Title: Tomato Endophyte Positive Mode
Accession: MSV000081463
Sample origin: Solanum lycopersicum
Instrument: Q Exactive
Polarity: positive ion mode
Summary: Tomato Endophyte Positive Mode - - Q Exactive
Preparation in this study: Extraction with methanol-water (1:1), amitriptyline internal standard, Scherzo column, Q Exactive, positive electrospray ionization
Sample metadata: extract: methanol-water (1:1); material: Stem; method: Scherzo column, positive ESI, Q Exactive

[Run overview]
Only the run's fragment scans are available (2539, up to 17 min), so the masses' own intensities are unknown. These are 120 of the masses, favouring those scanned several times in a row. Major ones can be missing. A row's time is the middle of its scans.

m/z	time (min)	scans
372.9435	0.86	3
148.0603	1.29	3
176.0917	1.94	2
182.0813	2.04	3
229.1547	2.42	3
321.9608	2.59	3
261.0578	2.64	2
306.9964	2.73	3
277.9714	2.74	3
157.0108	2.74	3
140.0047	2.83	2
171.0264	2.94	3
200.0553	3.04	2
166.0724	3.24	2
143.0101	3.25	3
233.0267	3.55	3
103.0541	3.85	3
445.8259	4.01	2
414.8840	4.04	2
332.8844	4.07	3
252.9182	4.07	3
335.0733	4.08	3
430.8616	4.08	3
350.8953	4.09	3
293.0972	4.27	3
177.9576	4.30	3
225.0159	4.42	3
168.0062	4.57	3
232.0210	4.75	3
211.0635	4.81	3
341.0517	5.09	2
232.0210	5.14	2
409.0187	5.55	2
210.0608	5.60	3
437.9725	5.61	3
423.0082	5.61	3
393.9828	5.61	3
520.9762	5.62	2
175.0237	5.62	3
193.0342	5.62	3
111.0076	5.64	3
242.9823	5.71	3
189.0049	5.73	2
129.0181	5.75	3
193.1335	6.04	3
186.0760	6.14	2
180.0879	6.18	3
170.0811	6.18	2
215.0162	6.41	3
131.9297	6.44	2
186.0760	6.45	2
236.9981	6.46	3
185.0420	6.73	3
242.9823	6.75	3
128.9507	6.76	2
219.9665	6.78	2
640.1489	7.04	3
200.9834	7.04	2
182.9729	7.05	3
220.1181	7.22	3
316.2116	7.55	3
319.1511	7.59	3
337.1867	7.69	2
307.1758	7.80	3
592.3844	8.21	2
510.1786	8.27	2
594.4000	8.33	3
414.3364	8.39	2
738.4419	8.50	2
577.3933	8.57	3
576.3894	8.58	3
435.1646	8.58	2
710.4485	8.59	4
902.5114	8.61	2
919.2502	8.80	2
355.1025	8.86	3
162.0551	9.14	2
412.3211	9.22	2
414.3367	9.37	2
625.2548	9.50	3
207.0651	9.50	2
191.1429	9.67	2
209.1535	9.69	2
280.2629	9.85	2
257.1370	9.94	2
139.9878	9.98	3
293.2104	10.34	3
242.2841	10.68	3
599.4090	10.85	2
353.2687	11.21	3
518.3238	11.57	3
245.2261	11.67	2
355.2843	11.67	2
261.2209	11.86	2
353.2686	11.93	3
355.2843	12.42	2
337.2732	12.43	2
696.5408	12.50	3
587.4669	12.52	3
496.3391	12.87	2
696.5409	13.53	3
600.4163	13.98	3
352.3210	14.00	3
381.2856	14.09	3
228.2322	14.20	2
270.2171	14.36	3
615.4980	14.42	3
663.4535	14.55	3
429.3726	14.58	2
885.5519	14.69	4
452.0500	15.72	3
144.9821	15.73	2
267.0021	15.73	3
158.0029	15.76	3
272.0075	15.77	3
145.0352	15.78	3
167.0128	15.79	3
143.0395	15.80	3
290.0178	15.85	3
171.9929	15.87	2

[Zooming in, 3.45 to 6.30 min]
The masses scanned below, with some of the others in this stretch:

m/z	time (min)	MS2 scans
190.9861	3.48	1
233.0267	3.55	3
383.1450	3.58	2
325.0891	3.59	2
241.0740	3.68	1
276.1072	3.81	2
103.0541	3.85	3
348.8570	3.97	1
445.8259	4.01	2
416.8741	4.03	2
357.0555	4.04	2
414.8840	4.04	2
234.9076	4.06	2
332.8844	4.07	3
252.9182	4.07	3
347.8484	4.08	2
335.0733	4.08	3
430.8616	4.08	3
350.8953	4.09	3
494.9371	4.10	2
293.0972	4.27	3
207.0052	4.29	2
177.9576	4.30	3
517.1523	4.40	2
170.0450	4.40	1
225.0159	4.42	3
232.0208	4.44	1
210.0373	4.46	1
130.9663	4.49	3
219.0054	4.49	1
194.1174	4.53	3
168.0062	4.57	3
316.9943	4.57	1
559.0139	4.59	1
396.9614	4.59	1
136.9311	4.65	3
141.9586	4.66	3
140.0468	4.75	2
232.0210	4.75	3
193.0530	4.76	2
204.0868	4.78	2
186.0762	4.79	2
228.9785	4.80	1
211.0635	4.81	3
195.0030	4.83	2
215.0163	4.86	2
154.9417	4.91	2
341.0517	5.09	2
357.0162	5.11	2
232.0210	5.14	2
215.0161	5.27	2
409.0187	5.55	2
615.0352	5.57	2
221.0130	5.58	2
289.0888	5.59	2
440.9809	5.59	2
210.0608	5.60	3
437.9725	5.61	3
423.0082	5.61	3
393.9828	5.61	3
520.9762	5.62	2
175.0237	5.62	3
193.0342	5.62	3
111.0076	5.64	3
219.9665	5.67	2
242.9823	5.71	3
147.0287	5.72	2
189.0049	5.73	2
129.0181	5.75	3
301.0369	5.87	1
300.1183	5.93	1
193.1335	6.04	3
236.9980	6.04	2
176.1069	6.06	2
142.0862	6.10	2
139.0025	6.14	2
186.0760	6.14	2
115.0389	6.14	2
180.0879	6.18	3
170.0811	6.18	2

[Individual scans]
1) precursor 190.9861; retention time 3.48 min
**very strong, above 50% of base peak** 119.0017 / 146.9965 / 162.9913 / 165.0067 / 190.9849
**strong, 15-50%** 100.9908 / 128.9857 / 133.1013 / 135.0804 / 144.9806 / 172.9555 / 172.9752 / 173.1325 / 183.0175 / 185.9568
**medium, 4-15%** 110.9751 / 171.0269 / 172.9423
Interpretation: Likely calcium adduct ion: CaC4H7O6+.

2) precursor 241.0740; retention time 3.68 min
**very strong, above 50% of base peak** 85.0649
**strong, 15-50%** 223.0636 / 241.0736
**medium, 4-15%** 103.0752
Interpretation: Likely formula C8H16O6S ([M+H]+, ion C8H17O6S+).
Fragment ions: m/z 241.0736 precursor; m/z 223.0636 C8H15O5S+ (H2O lost); m/z 103.0752 C5H11O2+; m/z 85.0649 C5H9O+

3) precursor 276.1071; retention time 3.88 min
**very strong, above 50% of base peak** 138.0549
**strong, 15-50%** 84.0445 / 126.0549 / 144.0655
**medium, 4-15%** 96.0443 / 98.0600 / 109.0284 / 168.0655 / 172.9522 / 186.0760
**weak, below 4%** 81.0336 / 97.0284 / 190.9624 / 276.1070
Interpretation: Tentatively N-Acetylmuramic Acid, CC(=O)NC1C(O)OC(CO)C(O)C1OC(C)C(=O)O (C11H19NO8, [M+H-H2O]+). Likely class: Organooxygen compounds.
Structure candidates, most likely first: N-Acetylmuramic Acid, CC(=O)NC1C(O)OC(CO)C(O)C1OC(C)C(=O)O as [M+H-H2O]+, p=67%; CC(O)=NC1C2OCC(O2)C(O)C1OC(C)C(=O)O as [M+H]+, p=13%; not listed, p=20%
Fragment ions: m/z 276.1070 precursor; m/z 186.0760 C8H12NO4+ (C3H6O3 lost); m/z 168.0655 C8H10NO3+; m/z 144.0655 C6H10NO3+; m/z 138.0549 C7H8NO2+; m/z 126.0549 C6H8NO2+; m/z 109.0284 C6H5O2+; m/z 98.0600 C5H8NO+; m/z 96.0443 C5H6NO+; m/z 84.0445 C4H6NO+

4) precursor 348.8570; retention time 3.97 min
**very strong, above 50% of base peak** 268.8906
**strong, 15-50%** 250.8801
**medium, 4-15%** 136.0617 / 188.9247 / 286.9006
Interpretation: Reads as inorganic or metal-containing ion.

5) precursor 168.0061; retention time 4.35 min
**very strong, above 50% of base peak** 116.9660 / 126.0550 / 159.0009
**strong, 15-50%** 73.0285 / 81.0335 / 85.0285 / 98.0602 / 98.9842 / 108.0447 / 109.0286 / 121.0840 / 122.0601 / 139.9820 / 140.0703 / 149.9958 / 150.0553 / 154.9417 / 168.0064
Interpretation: Precursor loses H2O to 149.9958. Fragments with one fitting formula: 85.0285 C4H5O2+, 73.0285 C3H5O2+.

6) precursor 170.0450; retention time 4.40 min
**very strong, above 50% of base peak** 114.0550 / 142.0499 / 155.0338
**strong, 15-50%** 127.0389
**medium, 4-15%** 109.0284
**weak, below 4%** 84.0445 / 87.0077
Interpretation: The ion is C7H8NO4+.
Fragment ions: m/z 142.0499 C6H8NO3+ (CO lost); m/z 127.0389 C6H7O3+ (HNCO lost); m/z 114.0550 C5H8NO2+ (C2O2 lost); m/z 109.0284 C6H5O2+ (CH3NO2 lost)

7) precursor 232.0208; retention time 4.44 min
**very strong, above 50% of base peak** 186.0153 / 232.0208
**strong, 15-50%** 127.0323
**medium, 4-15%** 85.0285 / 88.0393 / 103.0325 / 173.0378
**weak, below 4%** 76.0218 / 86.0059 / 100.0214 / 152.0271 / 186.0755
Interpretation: Likely formula C7H9N3O2S2 ([M+H]+, ion C7H10N3O2S2+).
Structure candidates for C7H9N3O2S2 [M+H]+, most likely first: O=C(O)C1CSC(N2CCNC2=S)=N1 (in silico), p=13%; O=C(O)C1CSC(NC2=NCCS2)=N1 (in silico), p=3%; not listed, p=84%
Fragment ions: m/z 232.0208 precursor; m/z 186.0153 C6H8N3S2+ (CH2O2 lost); m/z 173.0378 C6H9N2O2S+ (CHNS lost); m/z 127.0323 C5H7N2S+; m/z 103.0325 C3H7N2S+; m/z 88.0393 C3H6NO2+; m/z 86.0059 C3H4NS+; m/z 85.0285 C4H5O2+

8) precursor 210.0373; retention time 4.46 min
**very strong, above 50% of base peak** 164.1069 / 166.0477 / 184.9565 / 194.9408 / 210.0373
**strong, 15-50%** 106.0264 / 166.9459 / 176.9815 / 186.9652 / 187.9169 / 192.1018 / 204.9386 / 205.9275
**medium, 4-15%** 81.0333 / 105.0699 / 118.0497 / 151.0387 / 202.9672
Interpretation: Likely formula C7H9NO5 ([M+Na]+, ion C7H9NNaO5+). Some main peaks are unassigned, so the spectrum may be mixed.

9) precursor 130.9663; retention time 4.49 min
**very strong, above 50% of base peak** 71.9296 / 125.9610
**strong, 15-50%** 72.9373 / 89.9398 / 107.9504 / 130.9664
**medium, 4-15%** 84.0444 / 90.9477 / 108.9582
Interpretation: Reads as inorganic or metal-containing ion.

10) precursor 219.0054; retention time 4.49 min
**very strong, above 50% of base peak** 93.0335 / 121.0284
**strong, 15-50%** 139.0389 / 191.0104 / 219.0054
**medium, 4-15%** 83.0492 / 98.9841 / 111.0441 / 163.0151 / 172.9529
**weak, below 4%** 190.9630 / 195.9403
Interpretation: Likely formula C7H7O6P ([M+H]+, ion C7H8O6P+).
Fragment ions: m/z 219.0054 precursor; m/z 191.0104 C6H8O5P+ (CO lost); m/z 163.0151 C5H8O4P+ (C2O2 lost); m/z 139.0389 C7H7O3+ (HPO3 lost); m/z 121.0284 C7H5O2+ (H3PO4 lost); m/z 111.0441 C6H7O2+; m/z 98.9841 H4O4P+; m/z 93.0335 C6H5O+; m/z 83.0492 C5H7O+

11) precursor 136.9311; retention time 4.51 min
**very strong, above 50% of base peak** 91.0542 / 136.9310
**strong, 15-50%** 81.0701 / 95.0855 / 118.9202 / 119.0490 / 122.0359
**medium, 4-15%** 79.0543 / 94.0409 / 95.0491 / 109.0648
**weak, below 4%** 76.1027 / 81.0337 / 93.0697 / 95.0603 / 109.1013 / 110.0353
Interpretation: Precursor loses H2O to 118.9202.

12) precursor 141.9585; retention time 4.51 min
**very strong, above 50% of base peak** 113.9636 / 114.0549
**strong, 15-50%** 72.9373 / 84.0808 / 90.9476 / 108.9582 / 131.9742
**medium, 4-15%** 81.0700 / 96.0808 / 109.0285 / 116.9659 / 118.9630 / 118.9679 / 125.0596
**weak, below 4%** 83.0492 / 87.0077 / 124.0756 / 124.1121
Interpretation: Reads as inorganic or metal-containing ion.

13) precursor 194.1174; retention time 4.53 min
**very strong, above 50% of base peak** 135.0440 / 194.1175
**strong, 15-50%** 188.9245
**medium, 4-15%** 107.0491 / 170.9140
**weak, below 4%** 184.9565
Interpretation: Tentatively (4-carboxyphenyl)methyl-trimethylazanium, C[N+](C)(C)Cc1ccc(C(=O)O)cc1 (C11H16NO2, [M]+).
Structure candidates for C11H16NO2 [M]+, most likely first: (4-carboxyphenyl)methyl-trimethylazanium, C[N+](C)(C)Cc1ccc(C(=O)O)cc1, p=53%; (3-carboxyphenyl)methyl-trimethylazanium, C[N+](C)(C)Cc1cccc(C(=O)O)c1, p=3%; not listed, p=44%
Fragment ions: m/z 194.1175 precursor; m/z 135.0440 C8H7O2+ (C3H9N lost); m/z 107.0491 C7H7O+ (C4H9NO lost)

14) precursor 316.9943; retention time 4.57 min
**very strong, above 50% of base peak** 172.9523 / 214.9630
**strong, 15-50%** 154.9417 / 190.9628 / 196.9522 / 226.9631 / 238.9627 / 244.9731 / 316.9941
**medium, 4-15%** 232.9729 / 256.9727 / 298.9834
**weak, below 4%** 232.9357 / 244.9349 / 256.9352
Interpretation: Reads as inorganic or metal-containing ion.

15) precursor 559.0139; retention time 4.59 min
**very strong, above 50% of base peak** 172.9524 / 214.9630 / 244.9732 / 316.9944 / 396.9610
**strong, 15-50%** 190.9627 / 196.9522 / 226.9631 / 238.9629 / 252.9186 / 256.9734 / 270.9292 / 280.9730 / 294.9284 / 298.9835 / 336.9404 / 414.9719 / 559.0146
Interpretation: Reads as inorganic or metal-containing ion.

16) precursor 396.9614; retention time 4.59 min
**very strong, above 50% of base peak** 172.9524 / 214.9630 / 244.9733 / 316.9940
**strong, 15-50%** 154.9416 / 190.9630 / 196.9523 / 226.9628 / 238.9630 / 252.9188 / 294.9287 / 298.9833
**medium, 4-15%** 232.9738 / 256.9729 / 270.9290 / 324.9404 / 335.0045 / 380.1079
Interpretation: Reads as inorganic or metal-containing ion.

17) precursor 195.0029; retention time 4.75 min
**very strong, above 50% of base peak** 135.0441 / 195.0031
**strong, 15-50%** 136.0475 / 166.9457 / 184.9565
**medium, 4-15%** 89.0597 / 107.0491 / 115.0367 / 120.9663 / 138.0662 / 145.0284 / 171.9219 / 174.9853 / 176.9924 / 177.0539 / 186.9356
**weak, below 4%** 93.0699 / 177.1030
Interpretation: Likely calcium adduct ion: CaC7H9NOS+.

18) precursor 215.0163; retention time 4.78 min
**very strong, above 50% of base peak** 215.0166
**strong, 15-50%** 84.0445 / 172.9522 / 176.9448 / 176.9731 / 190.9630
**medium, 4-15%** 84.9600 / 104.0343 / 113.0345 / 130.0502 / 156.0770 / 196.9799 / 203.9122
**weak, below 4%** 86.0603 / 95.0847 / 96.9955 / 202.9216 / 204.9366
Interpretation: Reads as inorganic or metal-containing ion. This scan alone may not settle the call.

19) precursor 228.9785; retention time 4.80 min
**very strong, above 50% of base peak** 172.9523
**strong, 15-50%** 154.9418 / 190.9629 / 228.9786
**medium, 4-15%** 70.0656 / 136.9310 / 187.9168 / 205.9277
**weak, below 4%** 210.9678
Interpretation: Reads as inorganic or metal-containing ion.

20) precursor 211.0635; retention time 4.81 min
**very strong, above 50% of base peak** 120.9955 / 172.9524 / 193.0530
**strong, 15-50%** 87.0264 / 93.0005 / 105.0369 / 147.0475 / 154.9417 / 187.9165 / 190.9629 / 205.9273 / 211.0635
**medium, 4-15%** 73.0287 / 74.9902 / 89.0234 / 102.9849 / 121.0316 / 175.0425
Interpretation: Likely formula C7H14O5S ([M+H]+, ion C7H15O5S+).
Fragment ions: m/z 211.0635 precursor; m/z 193.0530 C7H13O4S+ (H2O lost); m/z 175.0425 C7H11O3S+ (2 H2O lost); m/z 147.0475 C6H11O2S+ (CH2O2 + H2O lost); m/z 121.0316 C4H9O2S+ (C3H6O3 lost); m/z 120.9955 C3H5O3S+ (C4H10O2 lost); m/z 105.0369 C4H9OS+; m/z 102.9849 C3H3O2S+; m/z 93.0005 C2H5O2S+; m/z 89.0234 C3H5O3+; m/z 87.0264 C4H7S+; m/z 74.9902 C2H3OS+; m/z 73.0287 C3H5O2+

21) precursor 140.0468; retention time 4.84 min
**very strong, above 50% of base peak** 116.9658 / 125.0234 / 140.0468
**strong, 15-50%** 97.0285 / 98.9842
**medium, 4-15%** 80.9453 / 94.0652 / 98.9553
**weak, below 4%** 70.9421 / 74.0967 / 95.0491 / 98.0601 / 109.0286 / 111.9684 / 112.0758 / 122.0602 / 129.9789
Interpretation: Fragments with one fitting formula: 125.0234 C6H5O3+, 97.0285 C5H5O2+.

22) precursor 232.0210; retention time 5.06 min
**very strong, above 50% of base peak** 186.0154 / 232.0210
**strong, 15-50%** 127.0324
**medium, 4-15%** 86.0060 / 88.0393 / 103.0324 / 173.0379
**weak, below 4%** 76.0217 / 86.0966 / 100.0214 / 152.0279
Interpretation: Likely formula C7H9N3O2S2 ([M+H]+, ion C7H10N3O2S2+).
Structure candidates for C7H9N3O2S2 [M+H]+, most likely first: O=C(O)C1CSC(N2CCNC2=S)=N1 (in silico), p=13%; O=C(O)C1CSC(NC2=NCCS2)=N1 (in silico), p=3%; not listed, p=84%
Fragment ions: m/z 232.0210 precursor; m/z 186.0154 C6H8N3S2+ (CH2O2 lost); m/z 173.0379 C6H9N2O2S+ (CHNS lost); m/z 127.0324 C5H7N2S+; m/z 103.0324 C3H7N2S+; m/z 88.0393 C3H6NO2+; m/z 86.0060 C3H4NS+

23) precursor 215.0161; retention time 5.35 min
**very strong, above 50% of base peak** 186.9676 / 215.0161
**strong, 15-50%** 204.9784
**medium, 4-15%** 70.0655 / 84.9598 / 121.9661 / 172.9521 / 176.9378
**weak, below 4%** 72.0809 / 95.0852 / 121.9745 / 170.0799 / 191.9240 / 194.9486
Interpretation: Reads as inorganic or metal-containing ion.

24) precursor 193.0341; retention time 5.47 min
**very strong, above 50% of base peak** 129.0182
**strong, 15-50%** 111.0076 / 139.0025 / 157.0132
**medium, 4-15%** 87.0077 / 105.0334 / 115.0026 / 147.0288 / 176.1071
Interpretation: Level 2: Citric acid | C6H8O7 | [M+H]+ | O=C(O)CC(O)(CC(=O)O)C(=O)O. Compound class: Carboxylic acids and derivatives.
Fragment ions: m/z 157.0132 C6H5O5+ (2 H2O lost); m/z 147.0288 C5H7O5+ (CH2O2 lost); m/z 129.0182 C5H5O4+ (CH2O2 + H2O lost); m/z 115.0026 C4H3O4+ (C2H6O3 lost); m/z 111.0076 C5H3O3+; m/z 87.0077 C3H3O3+

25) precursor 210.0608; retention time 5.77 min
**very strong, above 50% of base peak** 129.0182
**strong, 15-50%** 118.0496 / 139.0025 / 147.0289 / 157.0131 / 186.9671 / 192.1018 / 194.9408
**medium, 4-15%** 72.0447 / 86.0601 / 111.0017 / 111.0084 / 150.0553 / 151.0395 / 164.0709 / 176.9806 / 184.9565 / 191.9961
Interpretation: This mass peaks at the same time as that of scan 24, and the two masses fit one molecule, C6H8O7, as [M+H]+ there and [M+NH4]+ here. So this ion is probably C6H12NO7+.
Fragment ions: m/z 157.0131 C6H5O5+ (2 H2O + NH3 lost); m/z 147.0289 C5H7O5+ (CH5NO2 lost); m/z 129.0182 C5H5O4+; m/z 111.0084 C5H3O3+

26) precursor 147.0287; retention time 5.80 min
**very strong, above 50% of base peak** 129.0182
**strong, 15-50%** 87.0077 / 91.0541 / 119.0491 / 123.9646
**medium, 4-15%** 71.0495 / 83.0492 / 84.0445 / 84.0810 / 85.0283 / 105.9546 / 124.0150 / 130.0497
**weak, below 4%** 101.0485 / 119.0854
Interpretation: The ion is C5H7O5+. May be an in-source fragment.
Fragment ions: m/z 129.0182 C5H5O4+ (H2O lost); m/z 87.0077 C3H3O3+ (C2H4O2 lost); m/z 85.0283 C4H5O2+ (CH2O3 lost)

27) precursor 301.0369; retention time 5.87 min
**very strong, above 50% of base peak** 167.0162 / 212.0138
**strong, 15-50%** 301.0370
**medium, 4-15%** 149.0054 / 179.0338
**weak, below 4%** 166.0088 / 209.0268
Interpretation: Candidate ion formulas, none certain: C12H13O7S+ 0.88. If right, neutral C12H12O7S, [M+H]+. If C12H13O7S+: peaks explained: 179.0338 C9H7O4+, 167.0162 C8H7O2S+, 149.0054 C8H5OS+.

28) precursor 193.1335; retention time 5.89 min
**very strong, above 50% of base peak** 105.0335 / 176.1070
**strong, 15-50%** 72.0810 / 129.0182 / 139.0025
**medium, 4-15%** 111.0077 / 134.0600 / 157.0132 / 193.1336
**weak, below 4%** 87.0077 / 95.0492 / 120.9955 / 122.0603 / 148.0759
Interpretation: Likely Aminobutyl benzamide, NCCCCNC(=O)c1ccccc1 (C11H16N2O, [M+H]+). Likely class: Benzene and substituted derivatives.
Structure candidates for C11H16N2O [M+H]+, most likely first: Aminobutyl benzamide, NCCCCNC(=O)c1ccccc1, p=75%; not listed, p=25%
Fragment ions: m/z 193.1336 precursor; m/z 176.1070 C11H14NO+ (NH3 lost); m/z 134.0600 C8H8NO+ (piece *CNC(=O)c1ccccc1); m/z 105.0335 C7H5O+ benzoyl; m/z 72.0810 C4H10N+ (piece *CCCCN)

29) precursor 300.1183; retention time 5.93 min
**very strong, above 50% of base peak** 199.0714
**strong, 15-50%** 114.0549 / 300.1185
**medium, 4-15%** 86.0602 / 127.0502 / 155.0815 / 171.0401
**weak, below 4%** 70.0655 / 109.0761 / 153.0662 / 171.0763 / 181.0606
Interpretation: Likely formula C12H17N3O6 ([M+H]+, ion C12H18N3O6+). Likely class: Carboxylic acids and derivatives.
Fragment ions: m/z 300.1185 precursor; m/z 199.0714 C8H11N2O4+; m/z 171.0401 C6H7N2O4+; m/z 155.0815 C7H11N2O2+; m/z 127.0502 C5H7N2O2+; m/z 114.0549 C5H8NO2+; m/z 86.0602 C4H8NO+

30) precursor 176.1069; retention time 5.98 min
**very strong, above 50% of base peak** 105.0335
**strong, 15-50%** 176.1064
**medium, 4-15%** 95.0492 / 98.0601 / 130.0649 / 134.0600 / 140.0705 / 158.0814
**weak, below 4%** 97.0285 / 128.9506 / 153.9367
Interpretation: Elutes with scan 28, and together they fit one molecule, C11H16N2O, as [M+H]+ there and [M+H-NH3]+ here. So this ion is probably C11H14NO+.
Fragment ions: m/z 176.1064 precursor; m/z 134.0600 C8H8NO+ (C3H6 lost); m/z 130.0649 C9H8N+ (C2H6O lost); m/z 105.0335 C7H5O+ (C4H9N lost); m/z 98.0601 C5H8NO+ (C6H6 lost); m/z 95.0492 C6H7O+ (C5H7N lost)

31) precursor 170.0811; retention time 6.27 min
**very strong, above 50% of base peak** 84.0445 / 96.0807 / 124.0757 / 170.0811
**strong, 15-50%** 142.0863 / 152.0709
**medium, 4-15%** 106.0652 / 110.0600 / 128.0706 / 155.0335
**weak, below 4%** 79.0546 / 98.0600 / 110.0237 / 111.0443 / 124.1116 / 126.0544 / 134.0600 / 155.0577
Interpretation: The ion is C8H12NO3+.
Fragment ions: m/z 170.0811 precursor; m/z 152.0709 C8H10NO2+ (H2O lost); m/z 142.0863 C7H12NO2+ (CO lost); m/z 128.0706 C6H10NO2+ (C2H2O lost); m/z 124.0757 C7H10NO+ (CH2O2 lost); m/z 110.0600 C6H8NO+ (C2H4O2 lost); m/z 106.0652 C7H8N+ (CH2O2 + H2O lost); m/z 96.0807 C6H10N+ (C2H2O3 lost); m/z 84.0445 C4H6NO+ (C4H6O2 lost)

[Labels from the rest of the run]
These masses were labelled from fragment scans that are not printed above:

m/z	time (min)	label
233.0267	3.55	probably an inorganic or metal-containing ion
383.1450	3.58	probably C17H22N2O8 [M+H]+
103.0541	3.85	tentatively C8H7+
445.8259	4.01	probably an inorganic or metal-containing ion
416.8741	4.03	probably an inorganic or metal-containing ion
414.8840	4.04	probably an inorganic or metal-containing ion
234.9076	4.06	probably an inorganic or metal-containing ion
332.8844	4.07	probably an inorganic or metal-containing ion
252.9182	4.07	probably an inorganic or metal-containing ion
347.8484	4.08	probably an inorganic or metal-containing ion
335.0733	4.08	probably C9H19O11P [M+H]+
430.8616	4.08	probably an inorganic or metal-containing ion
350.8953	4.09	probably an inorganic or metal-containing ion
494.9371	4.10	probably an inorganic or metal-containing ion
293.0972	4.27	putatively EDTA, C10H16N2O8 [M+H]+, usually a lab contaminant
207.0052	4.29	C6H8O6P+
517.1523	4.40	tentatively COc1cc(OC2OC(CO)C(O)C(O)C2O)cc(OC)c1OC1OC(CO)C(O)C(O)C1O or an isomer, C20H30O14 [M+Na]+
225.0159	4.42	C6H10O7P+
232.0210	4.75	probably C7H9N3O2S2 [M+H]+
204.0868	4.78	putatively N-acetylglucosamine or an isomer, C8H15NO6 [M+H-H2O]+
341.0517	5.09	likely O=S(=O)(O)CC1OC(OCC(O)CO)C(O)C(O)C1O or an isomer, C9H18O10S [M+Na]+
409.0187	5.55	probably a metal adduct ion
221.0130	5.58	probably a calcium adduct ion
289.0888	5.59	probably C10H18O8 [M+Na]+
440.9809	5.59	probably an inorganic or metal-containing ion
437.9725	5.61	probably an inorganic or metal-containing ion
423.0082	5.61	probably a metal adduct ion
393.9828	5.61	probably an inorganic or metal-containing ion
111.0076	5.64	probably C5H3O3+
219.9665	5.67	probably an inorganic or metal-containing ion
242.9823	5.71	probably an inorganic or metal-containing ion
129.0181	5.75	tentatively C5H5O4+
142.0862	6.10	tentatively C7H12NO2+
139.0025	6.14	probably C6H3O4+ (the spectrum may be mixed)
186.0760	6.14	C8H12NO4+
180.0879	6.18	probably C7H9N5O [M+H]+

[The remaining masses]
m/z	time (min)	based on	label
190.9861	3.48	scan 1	probably a calcium adduct ion
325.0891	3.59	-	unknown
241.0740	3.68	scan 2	probably C8H16O6S [M+H]+
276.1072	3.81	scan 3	tentatively N-Acetylmuramic Acid, C11H19NO8 [M+H-H2O]+
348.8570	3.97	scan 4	probably an inorganic or metal-containing ion
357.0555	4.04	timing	probably [M+Na]+ of the molecule that gives 335.0733 (C9H19O11P)
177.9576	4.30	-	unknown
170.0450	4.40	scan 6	C7H8NO4+
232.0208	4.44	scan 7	probably C7H9N3O2S2 [M+H]+
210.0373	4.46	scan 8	probably C7H9NO5 [M+Na]+ (the spectrum may be mixed)
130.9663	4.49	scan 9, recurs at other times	probably an inorganic or metal-containing ion (perhaps background, or a peak's tail)
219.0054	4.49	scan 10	probably C7H7O6P [M+H]+
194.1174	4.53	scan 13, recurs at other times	tentatively (4-carboxyphenyl)methyl-trimethylazanium, C11H16NO2 [M]+, usually a lab contaminant (perhaps background, or a peak's tail)
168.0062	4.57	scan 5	unknown
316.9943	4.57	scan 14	probably an inorganic or metal-containing ion
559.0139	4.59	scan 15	probably an inorganic or metal-containing ion
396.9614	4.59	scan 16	probably an inorganic or metal-containing ion
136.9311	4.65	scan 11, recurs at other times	unknown (perhaps background, or a peak's tail)
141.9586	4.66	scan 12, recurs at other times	probably an inorganic or metal-containing ion (perhaps background, or a peak's tail)
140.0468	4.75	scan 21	unknown
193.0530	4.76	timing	probably [M+H-H2O]+ of the molecule that gives 211.0635 (C7H14O5S)
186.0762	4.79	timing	probably [M+H-2H2O]+ of the molecule that gives 204.0868 (putatively N-acetylglucosamine or an isomer)
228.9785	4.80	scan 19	probably an inorganic or metal-containing ion
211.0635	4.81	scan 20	probably C7H14O5S [M+H]+
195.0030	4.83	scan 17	probably a calcium adduct ion
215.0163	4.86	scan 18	probably an inorganic or metal-containing ion
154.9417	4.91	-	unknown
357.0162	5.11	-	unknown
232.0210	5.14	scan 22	probably C7H9N3O2S2 [M+H]+
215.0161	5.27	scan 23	probably an inorganic or metal-containing ion
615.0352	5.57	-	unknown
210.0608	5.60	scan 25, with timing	probably [M+NH4]+ of the molecule that gives 193.0342 (putatively Citric acid)
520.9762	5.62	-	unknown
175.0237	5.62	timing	probably [M+H-H2O]+ of the molecule that gives 193.0342 (putatively Citric acid)
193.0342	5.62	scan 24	putatively Citric acid, C6H8O7 [M+H]+
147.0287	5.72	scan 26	C5H7O5+
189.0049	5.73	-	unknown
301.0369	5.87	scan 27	unknown
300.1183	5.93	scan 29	probably C12H17N3O6 [M+H]+
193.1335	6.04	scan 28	likely Aminobutyl benzamide, C11H16N2O [M+H]+
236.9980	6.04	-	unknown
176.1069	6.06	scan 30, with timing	probably [M+H-NH3]+ of the molecule that gives 193.1335 (likely Aminobutyl benzamide)
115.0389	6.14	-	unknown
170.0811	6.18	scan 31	C8H12NO3+

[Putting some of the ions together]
- At 4.08 min, 2 masses probably come from one molecule, C9H19O11P: 335.0733 [M+H]+ and 357.0555 [M+Na]+.
- At 4.78 min, 2 masses probably come from one molecule, putatively N-acetylglucosamine or an isomer (C8H15NO6): 204.0868 [M+H-H2O]+ and 186.0762 [M+H-2H2O]+.
- At 4.81 min, 2 masses probably come from one molecule, C7H14O5S: 211.0635 [M+H]+ and 193.0530 [M+H-H2O]+.
- At 5.62 min, 3 masses probably come from one molecule, putatively Citric acid (C6H8O7): 193.0342 [M+H]+, 210.0608 [M+NH4]+ and 175.0237 [M+H-H2O]+.
- At 6.04 min, 2 masses probably come from one molecule, likely Aminobutyl benzamide (C11H16N2O): 193.1335 [M+H]+ and 176.1069 [M+H-NH3]+.